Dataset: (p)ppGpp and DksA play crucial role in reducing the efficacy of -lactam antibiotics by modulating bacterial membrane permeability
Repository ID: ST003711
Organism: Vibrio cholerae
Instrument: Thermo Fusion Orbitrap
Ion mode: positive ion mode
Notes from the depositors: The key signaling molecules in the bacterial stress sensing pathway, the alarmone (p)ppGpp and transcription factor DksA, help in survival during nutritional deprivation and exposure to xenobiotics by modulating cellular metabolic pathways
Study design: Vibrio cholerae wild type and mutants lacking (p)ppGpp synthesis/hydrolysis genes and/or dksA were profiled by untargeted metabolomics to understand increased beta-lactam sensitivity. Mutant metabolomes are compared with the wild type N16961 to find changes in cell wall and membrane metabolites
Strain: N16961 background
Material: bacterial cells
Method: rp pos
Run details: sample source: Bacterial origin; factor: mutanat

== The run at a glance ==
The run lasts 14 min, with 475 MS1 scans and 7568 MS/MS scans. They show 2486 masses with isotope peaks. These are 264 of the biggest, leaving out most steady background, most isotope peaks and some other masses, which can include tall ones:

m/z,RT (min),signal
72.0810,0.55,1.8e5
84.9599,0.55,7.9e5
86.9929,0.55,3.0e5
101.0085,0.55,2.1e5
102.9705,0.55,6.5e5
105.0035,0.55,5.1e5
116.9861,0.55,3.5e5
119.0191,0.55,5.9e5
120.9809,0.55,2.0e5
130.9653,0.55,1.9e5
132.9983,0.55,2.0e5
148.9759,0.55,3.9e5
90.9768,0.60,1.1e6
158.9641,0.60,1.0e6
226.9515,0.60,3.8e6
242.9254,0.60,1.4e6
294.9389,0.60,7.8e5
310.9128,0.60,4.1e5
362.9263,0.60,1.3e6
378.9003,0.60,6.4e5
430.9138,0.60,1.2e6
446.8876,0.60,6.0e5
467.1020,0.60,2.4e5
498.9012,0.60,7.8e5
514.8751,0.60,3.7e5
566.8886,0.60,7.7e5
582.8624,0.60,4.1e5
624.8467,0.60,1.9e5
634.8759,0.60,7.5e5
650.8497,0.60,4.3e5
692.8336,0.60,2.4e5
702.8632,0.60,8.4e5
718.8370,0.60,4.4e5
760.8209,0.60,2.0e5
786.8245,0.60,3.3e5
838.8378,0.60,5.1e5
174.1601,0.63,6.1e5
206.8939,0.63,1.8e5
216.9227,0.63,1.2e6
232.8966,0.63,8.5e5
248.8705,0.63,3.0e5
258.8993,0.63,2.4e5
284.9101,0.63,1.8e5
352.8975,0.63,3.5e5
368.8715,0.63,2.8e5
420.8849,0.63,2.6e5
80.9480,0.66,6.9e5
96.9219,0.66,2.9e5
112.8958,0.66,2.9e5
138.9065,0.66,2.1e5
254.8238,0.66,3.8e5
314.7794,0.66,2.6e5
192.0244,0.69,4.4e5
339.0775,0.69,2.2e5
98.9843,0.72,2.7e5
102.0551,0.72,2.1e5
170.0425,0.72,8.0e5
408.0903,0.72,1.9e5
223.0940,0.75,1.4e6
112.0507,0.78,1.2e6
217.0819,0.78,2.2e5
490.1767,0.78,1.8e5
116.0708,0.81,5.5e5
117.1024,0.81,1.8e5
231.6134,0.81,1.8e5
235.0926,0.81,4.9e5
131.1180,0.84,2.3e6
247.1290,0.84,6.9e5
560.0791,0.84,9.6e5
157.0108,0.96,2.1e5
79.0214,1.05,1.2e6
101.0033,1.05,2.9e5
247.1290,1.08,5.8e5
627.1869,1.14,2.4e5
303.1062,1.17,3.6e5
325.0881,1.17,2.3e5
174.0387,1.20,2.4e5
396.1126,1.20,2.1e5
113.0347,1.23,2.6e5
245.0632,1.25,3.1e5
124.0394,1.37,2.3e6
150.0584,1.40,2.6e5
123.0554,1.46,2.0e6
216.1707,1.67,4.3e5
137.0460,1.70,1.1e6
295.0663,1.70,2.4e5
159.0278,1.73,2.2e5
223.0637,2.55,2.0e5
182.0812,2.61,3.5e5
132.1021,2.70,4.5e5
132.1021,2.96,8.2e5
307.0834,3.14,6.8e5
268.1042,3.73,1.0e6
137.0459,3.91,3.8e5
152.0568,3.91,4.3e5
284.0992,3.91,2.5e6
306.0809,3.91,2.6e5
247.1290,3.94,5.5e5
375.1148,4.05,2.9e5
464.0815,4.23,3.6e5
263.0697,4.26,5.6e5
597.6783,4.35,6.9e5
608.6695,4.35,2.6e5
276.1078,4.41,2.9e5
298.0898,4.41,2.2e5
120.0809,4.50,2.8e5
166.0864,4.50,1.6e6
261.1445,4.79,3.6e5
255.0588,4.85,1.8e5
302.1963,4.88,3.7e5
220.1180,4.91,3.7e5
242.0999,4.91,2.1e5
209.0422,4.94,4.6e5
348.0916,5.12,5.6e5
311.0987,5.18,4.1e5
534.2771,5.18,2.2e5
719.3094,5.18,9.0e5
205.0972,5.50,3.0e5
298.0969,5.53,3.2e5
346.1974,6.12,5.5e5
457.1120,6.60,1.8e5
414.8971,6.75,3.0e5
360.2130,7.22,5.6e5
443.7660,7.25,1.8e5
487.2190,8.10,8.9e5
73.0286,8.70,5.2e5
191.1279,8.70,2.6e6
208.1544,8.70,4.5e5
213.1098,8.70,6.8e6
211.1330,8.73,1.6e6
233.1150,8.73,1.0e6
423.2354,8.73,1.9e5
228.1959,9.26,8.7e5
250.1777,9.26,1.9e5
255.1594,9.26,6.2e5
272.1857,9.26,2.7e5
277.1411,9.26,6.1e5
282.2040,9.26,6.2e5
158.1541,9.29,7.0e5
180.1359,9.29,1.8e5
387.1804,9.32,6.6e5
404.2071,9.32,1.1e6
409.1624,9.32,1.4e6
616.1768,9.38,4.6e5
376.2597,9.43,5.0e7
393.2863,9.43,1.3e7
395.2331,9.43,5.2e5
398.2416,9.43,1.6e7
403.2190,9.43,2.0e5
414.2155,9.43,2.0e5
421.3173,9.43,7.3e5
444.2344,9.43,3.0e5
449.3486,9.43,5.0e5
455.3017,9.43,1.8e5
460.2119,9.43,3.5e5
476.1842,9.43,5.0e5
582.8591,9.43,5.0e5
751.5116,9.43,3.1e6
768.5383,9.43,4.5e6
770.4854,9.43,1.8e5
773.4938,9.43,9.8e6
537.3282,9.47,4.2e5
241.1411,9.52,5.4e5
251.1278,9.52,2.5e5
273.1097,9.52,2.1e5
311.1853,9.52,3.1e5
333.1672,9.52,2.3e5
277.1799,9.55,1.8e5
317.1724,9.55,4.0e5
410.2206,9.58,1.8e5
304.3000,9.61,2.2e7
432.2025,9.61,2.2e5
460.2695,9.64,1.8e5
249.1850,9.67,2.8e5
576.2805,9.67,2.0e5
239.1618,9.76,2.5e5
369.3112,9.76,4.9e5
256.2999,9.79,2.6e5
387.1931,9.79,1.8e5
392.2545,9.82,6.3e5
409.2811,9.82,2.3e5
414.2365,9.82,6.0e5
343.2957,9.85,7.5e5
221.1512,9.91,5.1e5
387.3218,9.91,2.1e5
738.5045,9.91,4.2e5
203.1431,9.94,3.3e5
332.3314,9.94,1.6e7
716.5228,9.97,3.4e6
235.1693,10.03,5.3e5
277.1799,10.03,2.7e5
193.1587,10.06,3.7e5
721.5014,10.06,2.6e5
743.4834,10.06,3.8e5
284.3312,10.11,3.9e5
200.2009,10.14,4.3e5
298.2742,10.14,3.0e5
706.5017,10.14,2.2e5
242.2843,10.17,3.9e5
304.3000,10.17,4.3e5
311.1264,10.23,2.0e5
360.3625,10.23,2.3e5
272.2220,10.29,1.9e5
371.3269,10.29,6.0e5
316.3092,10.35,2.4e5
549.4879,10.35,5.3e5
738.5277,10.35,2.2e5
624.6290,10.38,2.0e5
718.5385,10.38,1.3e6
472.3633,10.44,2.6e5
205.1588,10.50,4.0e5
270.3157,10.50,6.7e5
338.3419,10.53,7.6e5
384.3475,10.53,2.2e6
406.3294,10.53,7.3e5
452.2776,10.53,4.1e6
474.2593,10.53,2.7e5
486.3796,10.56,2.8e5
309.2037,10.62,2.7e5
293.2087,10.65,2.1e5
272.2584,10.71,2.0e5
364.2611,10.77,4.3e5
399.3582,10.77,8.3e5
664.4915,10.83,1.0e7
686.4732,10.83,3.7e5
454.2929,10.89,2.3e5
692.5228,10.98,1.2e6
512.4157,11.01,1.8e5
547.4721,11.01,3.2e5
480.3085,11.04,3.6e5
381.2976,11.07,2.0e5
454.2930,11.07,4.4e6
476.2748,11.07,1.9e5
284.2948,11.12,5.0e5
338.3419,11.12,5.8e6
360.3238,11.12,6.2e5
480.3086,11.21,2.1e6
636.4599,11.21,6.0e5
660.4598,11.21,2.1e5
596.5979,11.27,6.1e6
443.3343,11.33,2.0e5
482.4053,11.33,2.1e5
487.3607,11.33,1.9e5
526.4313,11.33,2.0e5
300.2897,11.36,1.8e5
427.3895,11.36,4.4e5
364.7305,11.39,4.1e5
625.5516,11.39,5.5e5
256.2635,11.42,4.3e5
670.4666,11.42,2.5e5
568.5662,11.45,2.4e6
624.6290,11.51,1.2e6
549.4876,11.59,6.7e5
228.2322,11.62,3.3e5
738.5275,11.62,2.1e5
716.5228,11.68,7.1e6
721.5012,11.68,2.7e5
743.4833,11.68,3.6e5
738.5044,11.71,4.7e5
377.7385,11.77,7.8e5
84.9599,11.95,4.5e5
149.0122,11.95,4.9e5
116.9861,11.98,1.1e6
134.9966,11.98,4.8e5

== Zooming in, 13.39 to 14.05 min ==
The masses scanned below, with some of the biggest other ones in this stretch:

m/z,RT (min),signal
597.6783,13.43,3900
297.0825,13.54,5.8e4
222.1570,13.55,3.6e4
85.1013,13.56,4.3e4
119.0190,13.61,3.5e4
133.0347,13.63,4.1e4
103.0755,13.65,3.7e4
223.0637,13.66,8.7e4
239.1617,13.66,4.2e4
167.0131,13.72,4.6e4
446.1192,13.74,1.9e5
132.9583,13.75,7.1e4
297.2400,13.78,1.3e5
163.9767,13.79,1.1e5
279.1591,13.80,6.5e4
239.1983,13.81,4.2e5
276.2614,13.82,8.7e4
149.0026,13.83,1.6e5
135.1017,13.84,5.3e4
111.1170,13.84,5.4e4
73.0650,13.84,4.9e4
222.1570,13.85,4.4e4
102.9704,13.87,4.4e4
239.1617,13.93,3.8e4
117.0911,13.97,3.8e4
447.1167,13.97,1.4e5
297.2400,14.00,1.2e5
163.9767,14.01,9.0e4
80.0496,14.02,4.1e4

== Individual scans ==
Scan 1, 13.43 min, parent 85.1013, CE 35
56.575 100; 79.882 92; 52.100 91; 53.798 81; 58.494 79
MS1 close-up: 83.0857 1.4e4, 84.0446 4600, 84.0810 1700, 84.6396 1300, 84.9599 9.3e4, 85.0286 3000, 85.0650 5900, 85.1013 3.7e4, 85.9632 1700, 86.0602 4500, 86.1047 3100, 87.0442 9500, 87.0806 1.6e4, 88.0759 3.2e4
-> Tentative composition C6H13+. This scan alone may not settle the call. Much of the strong signal is not assigned to this ion. The spectrum may be mixed.

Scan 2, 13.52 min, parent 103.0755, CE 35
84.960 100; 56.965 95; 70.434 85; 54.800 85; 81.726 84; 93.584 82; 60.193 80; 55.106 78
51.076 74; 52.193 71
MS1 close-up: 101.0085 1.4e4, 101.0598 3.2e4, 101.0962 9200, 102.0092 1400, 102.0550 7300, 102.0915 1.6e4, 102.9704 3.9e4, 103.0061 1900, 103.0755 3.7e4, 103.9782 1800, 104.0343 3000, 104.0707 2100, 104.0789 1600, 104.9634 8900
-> Ion C5H11O2+, likely [M+H]+ of C5H10O2; structure open. Much of the strong signal is not assigned to this ion. The spectrum may be mixed.

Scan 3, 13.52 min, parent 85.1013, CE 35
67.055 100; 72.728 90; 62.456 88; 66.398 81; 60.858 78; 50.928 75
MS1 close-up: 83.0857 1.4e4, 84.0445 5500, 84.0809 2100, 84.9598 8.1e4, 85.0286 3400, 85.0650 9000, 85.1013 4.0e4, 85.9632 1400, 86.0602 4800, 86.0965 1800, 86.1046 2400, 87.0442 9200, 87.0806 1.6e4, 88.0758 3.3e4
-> Tentative composition C6H13+. This scan alone may not settle the call. Much of the strong signal is not assigned to this ion. The spectrum may be mixed.

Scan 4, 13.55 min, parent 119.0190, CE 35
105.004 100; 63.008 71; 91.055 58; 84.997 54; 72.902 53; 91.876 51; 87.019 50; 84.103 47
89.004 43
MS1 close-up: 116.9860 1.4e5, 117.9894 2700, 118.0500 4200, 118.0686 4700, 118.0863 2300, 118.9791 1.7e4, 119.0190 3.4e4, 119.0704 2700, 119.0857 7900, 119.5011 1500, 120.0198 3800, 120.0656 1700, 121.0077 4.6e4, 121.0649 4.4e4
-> Reads as magnesium adduct ion (MgC2H7O4+). This scan alone may not settle the call.

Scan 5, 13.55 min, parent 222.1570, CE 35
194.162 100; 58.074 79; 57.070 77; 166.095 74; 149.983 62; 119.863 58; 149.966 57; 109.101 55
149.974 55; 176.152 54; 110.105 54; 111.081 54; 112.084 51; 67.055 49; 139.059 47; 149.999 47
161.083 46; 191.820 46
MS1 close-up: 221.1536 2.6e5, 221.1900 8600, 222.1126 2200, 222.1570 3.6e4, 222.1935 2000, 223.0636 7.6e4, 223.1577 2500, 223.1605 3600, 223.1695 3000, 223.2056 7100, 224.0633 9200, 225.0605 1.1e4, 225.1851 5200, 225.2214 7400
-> Ion formula C14H21O2+; adduct and structure open. What was isolated is the M+1 isotope of that ion.

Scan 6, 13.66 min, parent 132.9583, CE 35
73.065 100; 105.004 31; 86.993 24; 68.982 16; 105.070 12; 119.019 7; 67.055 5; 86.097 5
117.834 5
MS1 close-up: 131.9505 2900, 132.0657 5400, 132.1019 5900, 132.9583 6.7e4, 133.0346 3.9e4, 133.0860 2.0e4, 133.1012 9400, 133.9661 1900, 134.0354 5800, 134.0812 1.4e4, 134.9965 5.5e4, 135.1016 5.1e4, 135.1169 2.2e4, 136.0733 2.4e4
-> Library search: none. No formula scored well. The spectrum may be mixed.

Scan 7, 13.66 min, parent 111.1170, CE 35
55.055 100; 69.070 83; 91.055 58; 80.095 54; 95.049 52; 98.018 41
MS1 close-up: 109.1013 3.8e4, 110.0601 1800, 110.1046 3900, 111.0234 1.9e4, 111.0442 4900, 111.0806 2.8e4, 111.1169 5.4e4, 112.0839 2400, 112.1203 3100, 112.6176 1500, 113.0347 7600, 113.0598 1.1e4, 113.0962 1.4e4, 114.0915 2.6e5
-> Ion formula C8H15+; adduct and structure open.

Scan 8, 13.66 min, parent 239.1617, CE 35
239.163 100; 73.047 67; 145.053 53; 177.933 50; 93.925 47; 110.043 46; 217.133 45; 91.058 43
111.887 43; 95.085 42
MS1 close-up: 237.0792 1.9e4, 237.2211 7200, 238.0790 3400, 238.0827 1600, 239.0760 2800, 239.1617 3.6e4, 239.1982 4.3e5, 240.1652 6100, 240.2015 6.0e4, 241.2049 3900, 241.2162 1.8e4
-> Likely siloxane background ion. This scan alone may not settle the call. The spectrum may be mixed.

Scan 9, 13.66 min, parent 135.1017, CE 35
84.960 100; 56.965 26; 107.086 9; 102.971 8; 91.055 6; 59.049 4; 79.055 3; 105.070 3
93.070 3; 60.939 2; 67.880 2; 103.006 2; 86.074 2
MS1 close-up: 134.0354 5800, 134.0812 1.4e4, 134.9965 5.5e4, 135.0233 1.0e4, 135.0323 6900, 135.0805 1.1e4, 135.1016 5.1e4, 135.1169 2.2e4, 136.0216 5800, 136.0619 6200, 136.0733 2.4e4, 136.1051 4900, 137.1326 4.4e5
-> Tentative composition C6H15O3+. Much of the strong signal is not assigned to this ion. The spectrum may be mixed.

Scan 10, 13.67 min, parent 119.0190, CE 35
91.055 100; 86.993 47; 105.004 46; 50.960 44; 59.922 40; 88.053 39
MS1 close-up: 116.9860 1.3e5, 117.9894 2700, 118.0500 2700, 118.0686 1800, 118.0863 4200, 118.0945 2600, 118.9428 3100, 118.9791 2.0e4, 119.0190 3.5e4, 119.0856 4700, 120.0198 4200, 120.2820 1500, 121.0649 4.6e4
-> Reads as magnesium adduct ion (MgC2H7O4+). This scan alone may not settle the call.

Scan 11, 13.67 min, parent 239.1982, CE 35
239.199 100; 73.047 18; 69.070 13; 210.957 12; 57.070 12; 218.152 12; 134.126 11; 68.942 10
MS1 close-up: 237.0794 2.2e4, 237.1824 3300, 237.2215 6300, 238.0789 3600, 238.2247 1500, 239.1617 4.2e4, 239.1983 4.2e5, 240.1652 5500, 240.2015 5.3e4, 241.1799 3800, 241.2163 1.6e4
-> Likely siloxane background ion. This scan alone may not settle the call.

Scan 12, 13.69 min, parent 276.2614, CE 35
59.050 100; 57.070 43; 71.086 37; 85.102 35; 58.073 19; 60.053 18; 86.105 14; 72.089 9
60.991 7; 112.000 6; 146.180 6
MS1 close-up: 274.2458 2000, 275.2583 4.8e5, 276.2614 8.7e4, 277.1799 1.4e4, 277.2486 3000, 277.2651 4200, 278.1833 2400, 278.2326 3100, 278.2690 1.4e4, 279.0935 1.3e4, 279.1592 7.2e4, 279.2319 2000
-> Ion C16H35O3+, likely [M+H]+ of C16H34O3; structure open. What was isolated is the M+1 isotope of that ion.

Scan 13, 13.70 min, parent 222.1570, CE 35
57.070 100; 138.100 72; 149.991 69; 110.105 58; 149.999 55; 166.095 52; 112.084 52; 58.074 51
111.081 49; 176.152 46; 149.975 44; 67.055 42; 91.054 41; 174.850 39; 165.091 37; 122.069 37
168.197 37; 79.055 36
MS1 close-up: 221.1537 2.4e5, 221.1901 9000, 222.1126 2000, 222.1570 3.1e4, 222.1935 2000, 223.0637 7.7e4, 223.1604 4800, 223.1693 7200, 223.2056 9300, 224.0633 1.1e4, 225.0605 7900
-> Ion formula C14H21O2+; adduct and structure open. What was isolated is the M+1 isotope of that ion.

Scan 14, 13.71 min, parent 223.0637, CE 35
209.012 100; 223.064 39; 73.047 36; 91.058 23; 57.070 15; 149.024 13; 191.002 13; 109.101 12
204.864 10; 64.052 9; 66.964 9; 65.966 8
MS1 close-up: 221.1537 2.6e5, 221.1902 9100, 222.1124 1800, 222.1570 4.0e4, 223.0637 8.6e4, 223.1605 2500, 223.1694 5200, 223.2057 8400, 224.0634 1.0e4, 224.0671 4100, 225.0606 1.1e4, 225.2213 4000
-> Likely metal adduct ion.

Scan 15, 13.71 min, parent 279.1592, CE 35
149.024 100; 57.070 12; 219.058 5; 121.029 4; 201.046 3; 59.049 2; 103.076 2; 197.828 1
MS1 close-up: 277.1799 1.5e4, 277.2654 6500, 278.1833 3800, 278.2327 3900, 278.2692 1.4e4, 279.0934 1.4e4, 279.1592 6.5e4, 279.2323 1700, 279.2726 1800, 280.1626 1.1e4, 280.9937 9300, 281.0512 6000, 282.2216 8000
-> Likely Dibutyl phthalate, CCCCOC(=O)c1ccccc1C(=O)OCCCC or a close isomer (C16H22O4, [M+H]+). Class: Benzene and substituted derivatives.
Peak assignments:
149.024 C8H5O3+
57.070 C4H9+

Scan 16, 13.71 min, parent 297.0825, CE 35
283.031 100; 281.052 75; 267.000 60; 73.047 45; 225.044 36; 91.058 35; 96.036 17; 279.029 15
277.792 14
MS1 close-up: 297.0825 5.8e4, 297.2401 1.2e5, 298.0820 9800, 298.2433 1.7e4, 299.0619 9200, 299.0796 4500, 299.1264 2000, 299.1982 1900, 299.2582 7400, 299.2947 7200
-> Reads as iron adduct ion (FeC10H25O4S+). The spectrum may be mixed.

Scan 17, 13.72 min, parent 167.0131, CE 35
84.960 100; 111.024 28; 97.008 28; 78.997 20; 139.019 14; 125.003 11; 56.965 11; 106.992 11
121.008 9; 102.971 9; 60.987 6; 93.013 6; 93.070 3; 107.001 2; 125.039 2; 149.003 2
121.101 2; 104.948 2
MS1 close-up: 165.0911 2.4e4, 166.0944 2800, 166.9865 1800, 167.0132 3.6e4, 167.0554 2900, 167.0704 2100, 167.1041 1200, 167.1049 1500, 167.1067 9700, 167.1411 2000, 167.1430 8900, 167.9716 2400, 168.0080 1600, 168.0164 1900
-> Reads as calcium adduct ion (CaC5H7N2O2+).

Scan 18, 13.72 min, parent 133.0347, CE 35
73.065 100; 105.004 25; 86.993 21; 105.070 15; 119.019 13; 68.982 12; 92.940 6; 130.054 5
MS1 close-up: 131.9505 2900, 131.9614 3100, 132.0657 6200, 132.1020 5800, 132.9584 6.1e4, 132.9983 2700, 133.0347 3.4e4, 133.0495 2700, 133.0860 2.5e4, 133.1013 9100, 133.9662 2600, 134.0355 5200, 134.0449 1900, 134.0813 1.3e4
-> Reads as magnesium adduct ion (MgC3H9O4+). The spectrum may be mixed.

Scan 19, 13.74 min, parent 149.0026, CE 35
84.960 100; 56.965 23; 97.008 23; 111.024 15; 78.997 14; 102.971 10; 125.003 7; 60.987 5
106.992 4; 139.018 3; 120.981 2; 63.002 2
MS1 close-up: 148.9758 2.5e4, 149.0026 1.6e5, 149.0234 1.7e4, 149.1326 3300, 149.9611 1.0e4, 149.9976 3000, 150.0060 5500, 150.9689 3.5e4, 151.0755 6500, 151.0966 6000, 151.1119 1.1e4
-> Reads as calcium adduct ion (CaC5H5N2O+).

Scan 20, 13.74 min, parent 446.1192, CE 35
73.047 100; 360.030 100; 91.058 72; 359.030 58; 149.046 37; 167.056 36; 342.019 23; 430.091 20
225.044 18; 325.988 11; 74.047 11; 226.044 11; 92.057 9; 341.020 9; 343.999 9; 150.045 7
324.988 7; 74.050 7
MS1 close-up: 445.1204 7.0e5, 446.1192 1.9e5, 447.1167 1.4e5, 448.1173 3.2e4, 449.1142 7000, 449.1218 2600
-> Likely siloxane background ion.

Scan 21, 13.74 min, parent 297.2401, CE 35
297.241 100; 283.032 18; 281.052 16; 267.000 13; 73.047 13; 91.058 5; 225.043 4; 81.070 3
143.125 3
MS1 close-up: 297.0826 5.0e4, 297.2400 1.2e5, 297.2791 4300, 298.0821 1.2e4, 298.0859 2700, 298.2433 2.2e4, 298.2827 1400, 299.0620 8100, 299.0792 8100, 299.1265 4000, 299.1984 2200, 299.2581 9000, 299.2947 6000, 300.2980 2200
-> Ion formula C16H34NaO3+; adduct and structure open. Another ion of the same compound would help confirm this.

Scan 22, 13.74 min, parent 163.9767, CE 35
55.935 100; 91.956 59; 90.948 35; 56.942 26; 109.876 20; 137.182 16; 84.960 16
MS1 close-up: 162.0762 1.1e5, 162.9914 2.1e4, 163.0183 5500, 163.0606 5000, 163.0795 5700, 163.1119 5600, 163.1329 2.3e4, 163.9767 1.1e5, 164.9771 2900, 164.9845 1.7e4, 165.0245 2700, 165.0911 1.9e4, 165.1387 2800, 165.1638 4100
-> Likely inorganic or metal-containing ion.

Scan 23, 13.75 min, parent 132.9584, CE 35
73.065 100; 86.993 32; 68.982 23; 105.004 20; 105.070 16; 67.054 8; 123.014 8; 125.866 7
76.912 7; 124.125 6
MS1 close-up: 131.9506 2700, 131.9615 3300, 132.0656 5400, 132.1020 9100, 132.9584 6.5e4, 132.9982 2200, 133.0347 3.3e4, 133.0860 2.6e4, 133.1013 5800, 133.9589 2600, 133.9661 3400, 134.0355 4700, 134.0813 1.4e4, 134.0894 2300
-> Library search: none. No formula scored well. The spectrum may be mixed.

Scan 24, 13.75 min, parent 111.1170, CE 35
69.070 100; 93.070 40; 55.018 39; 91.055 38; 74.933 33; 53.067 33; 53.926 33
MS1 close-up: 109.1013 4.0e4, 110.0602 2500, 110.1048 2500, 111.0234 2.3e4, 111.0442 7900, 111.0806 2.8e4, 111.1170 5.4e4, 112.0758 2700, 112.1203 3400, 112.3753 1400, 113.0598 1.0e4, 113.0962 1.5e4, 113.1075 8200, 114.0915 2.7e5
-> Tentative composition C8H15+. Much of the strong signal is not assigned to this ion. The spectrum may be mixed.

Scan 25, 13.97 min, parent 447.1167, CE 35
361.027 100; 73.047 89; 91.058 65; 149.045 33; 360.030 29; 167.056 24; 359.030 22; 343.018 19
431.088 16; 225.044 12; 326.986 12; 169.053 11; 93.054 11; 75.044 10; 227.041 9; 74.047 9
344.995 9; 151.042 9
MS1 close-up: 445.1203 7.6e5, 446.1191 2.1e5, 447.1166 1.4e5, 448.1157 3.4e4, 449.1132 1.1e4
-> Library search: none. No formula scored well. Low-mass fragments fit 149.045 C5H9O5+, 75.044 C3H7O2+.

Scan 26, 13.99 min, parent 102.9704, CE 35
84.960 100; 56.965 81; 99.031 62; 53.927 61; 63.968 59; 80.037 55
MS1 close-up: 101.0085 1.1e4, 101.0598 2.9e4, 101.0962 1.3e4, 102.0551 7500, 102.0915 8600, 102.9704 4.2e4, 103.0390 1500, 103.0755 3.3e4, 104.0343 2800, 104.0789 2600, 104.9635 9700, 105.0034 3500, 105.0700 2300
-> Likely inorganic or metal-containing ion.

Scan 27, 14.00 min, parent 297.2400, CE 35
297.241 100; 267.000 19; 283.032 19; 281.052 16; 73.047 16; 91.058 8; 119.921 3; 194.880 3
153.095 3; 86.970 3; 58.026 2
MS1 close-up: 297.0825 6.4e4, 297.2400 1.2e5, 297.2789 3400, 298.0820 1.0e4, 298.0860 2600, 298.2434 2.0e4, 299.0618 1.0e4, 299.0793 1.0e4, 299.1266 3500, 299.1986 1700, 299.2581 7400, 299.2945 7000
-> Ion formula C16H34NaO3+; adduct and structure open. Another ion of the same compound would help confirm this.

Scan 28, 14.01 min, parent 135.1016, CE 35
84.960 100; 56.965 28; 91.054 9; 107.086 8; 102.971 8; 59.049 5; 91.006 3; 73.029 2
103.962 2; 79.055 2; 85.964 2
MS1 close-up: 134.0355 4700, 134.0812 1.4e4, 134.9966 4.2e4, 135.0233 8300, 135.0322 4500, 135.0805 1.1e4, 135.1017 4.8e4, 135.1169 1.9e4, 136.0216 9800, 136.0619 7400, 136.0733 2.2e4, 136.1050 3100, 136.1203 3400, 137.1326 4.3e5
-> Tentative composition C6H15O3+. Much of the strong signal is not assigned to this ion. The spectrum may be mixed.

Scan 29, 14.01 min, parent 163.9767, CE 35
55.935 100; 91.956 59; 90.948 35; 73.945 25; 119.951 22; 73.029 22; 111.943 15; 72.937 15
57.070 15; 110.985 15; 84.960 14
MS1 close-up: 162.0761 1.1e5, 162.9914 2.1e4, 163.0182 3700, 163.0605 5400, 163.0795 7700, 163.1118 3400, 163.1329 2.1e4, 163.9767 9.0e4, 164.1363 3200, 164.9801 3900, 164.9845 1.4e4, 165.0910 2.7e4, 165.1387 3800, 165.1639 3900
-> Likely inorganic or metal-containing ion.

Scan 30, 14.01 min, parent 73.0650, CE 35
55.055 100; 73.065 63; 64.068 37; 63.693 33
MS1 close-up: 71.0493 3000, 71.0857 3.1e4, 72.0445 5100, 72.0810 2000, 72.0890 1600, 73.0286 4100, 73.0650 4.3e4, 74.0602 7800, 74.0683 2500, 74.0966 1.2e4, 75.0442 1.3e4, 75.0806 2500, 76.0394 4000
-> Ion formula C4H9O+; adduct and structure open.
Peak assignments:
73.065 C4H9O+ precursor
55.055 C4H7+ (H2O lost)
Ranked candidates for C4H8O [M+H]+:
2-methylpropanal, CC(C)C=O (0.14)
Butanone, CCC(C)=O (0.07)
Butanal, CCCC=O (0.03)
other (0.76)

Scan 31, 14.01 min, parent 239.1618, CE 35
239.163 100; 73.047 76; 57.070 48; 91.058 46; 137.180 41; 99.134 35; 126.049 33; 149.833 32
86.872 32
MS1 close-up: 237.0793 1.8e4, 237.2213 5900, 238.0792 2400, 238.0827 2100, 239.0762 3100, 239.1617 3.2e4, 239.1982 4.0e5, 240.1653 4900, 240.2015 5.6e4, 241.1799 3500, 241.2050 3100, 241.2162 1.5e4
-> Likely siloxane background ion. This scan alone may not settle the call. The spectrum may be mixed.

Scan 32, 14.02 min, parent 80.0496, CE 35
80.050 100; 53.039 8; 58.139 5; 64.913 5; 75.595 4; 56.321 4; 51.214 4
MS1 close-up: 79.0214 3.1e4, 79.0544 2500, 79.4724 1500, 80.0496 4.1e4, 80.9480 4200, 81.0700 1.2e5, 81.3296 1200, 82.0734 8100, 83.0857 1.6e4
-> Ion formula C5H6N+; adduct and structure open.

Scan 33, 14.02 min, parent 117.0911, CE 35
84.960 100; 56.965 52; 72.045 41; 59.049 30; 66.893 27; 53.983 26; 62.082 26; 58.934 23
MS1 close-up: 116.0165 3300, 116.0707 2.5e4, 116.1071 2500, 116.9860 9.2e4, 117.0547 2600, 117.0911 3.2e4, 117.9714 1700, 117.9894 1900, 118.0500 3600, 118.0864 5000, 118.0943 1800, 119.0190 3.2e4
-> Ion C6H13O2+, likely [M+H]+ of C6H12O2; structure open. Much of the strong signal is not assigned to this ion. The spectrum may be mixed.

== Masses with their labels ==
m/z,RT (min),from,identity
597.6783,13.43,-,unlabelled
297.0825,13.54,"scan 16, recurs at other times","probably an iron adduct ion (perhaps background, or a peak's tail)"
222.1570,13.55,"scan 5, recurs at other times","perhaps an isotope peak of C14H21O2+ (perhaps background, or a peak's tail)"
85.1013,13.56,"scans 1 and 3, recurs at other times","tentatively C6H13+ (the spectrum may be mixed) (perhaps background, or a peak's tail)"
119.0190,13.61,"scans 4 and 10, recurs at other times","probably a magnesium adduct ion (perhaps background, or a peak's tail)"
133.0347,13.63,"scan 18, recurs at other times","probably a magnesium adduct ion (perhaps background, or a peak's tail)"
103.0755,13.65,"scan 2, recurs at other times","probably C5H10O2 [M+H]+ (the spectrum may be mixed) (perhaps background, or a peak's tail)"
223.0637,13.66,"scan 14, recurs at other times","probably a metal adduct ion (perhaps background, or a peak's tail)"
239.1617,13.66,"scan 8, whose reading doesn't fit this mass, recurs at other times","unlabelled (perhaps background, or a peak's tail)"
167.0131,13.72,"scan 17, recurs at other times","probably a calcium adduct ion (perhaps background, or a peak's tail)"
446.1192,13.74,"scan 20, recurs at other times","probably a siloxane background ion (perhaps background, or a peak's tail)"
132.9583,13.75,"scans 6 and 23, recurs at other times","unlabelled (perhaps background, or a peak's tail)"
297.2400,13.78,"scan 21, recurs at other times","probably C16H34NaO3+ (perhaps background, or a peak's tail)"
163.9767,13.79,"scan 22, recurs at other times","probably an inorganic or metal-containing ion (perhaps background, or a peak's tail)"
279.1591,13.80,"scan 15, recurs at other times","likely Dibutyl phthalate or an isomer, C16H22O4 [M+H]+, usually a lab contaminant (perhaps background, or a peak's tail)"
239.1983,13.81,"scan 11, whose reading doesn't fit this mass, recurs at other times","unlabelled (perhaps background, or a peak's tail)"
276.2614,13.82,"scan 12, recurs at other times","perhaps an isotope peak of C16H35O3+ (perhaps background, or a peak's tail)"
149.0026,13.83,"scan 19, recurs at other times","probably a calcium adduct ion (perhaps background, or a peak's tail)"
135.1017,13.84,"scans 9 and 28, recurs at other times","tentatively C6H15O3+ (the spectrum may be mixed) (perhaps background, or a peak's tail)"
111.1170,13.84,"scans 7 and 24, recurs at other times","probably C8H15+ (perhaps background, or a peak's tail)"
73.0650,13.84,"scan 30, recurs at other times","C4H9O+ (perhaps background, or a peak's tail)"
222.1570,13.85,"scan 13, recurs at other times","perhaps an isotope peak of C14H21O2+ (perhaps background, or a peak's tail)"
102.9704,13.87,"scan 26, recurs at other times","probably an inorganic or metal-containing ion (perhaps background, or a peak's tail)"
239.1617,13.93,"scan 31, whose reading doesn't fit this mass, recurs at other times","unlabelled (perhaps background, or a peak's tail)"
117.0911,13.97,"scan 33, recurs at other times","probably C6H12O2 [M+H]+ (the spectrum may be mixed) (perhaps background, or a peak's tail)"
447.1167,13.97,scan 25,unlabelled
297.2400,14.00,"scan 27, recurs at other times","probably C16H34NaO3+ (perhaps background, or a peak's tail)"
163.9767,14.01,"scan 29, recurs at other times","probably an inorganic or metal-containing ion (perhaps background, or a peak's tail)"
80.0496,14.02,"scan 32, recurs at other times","probably C5H6N+ (perhaps background, or a peak's tail)"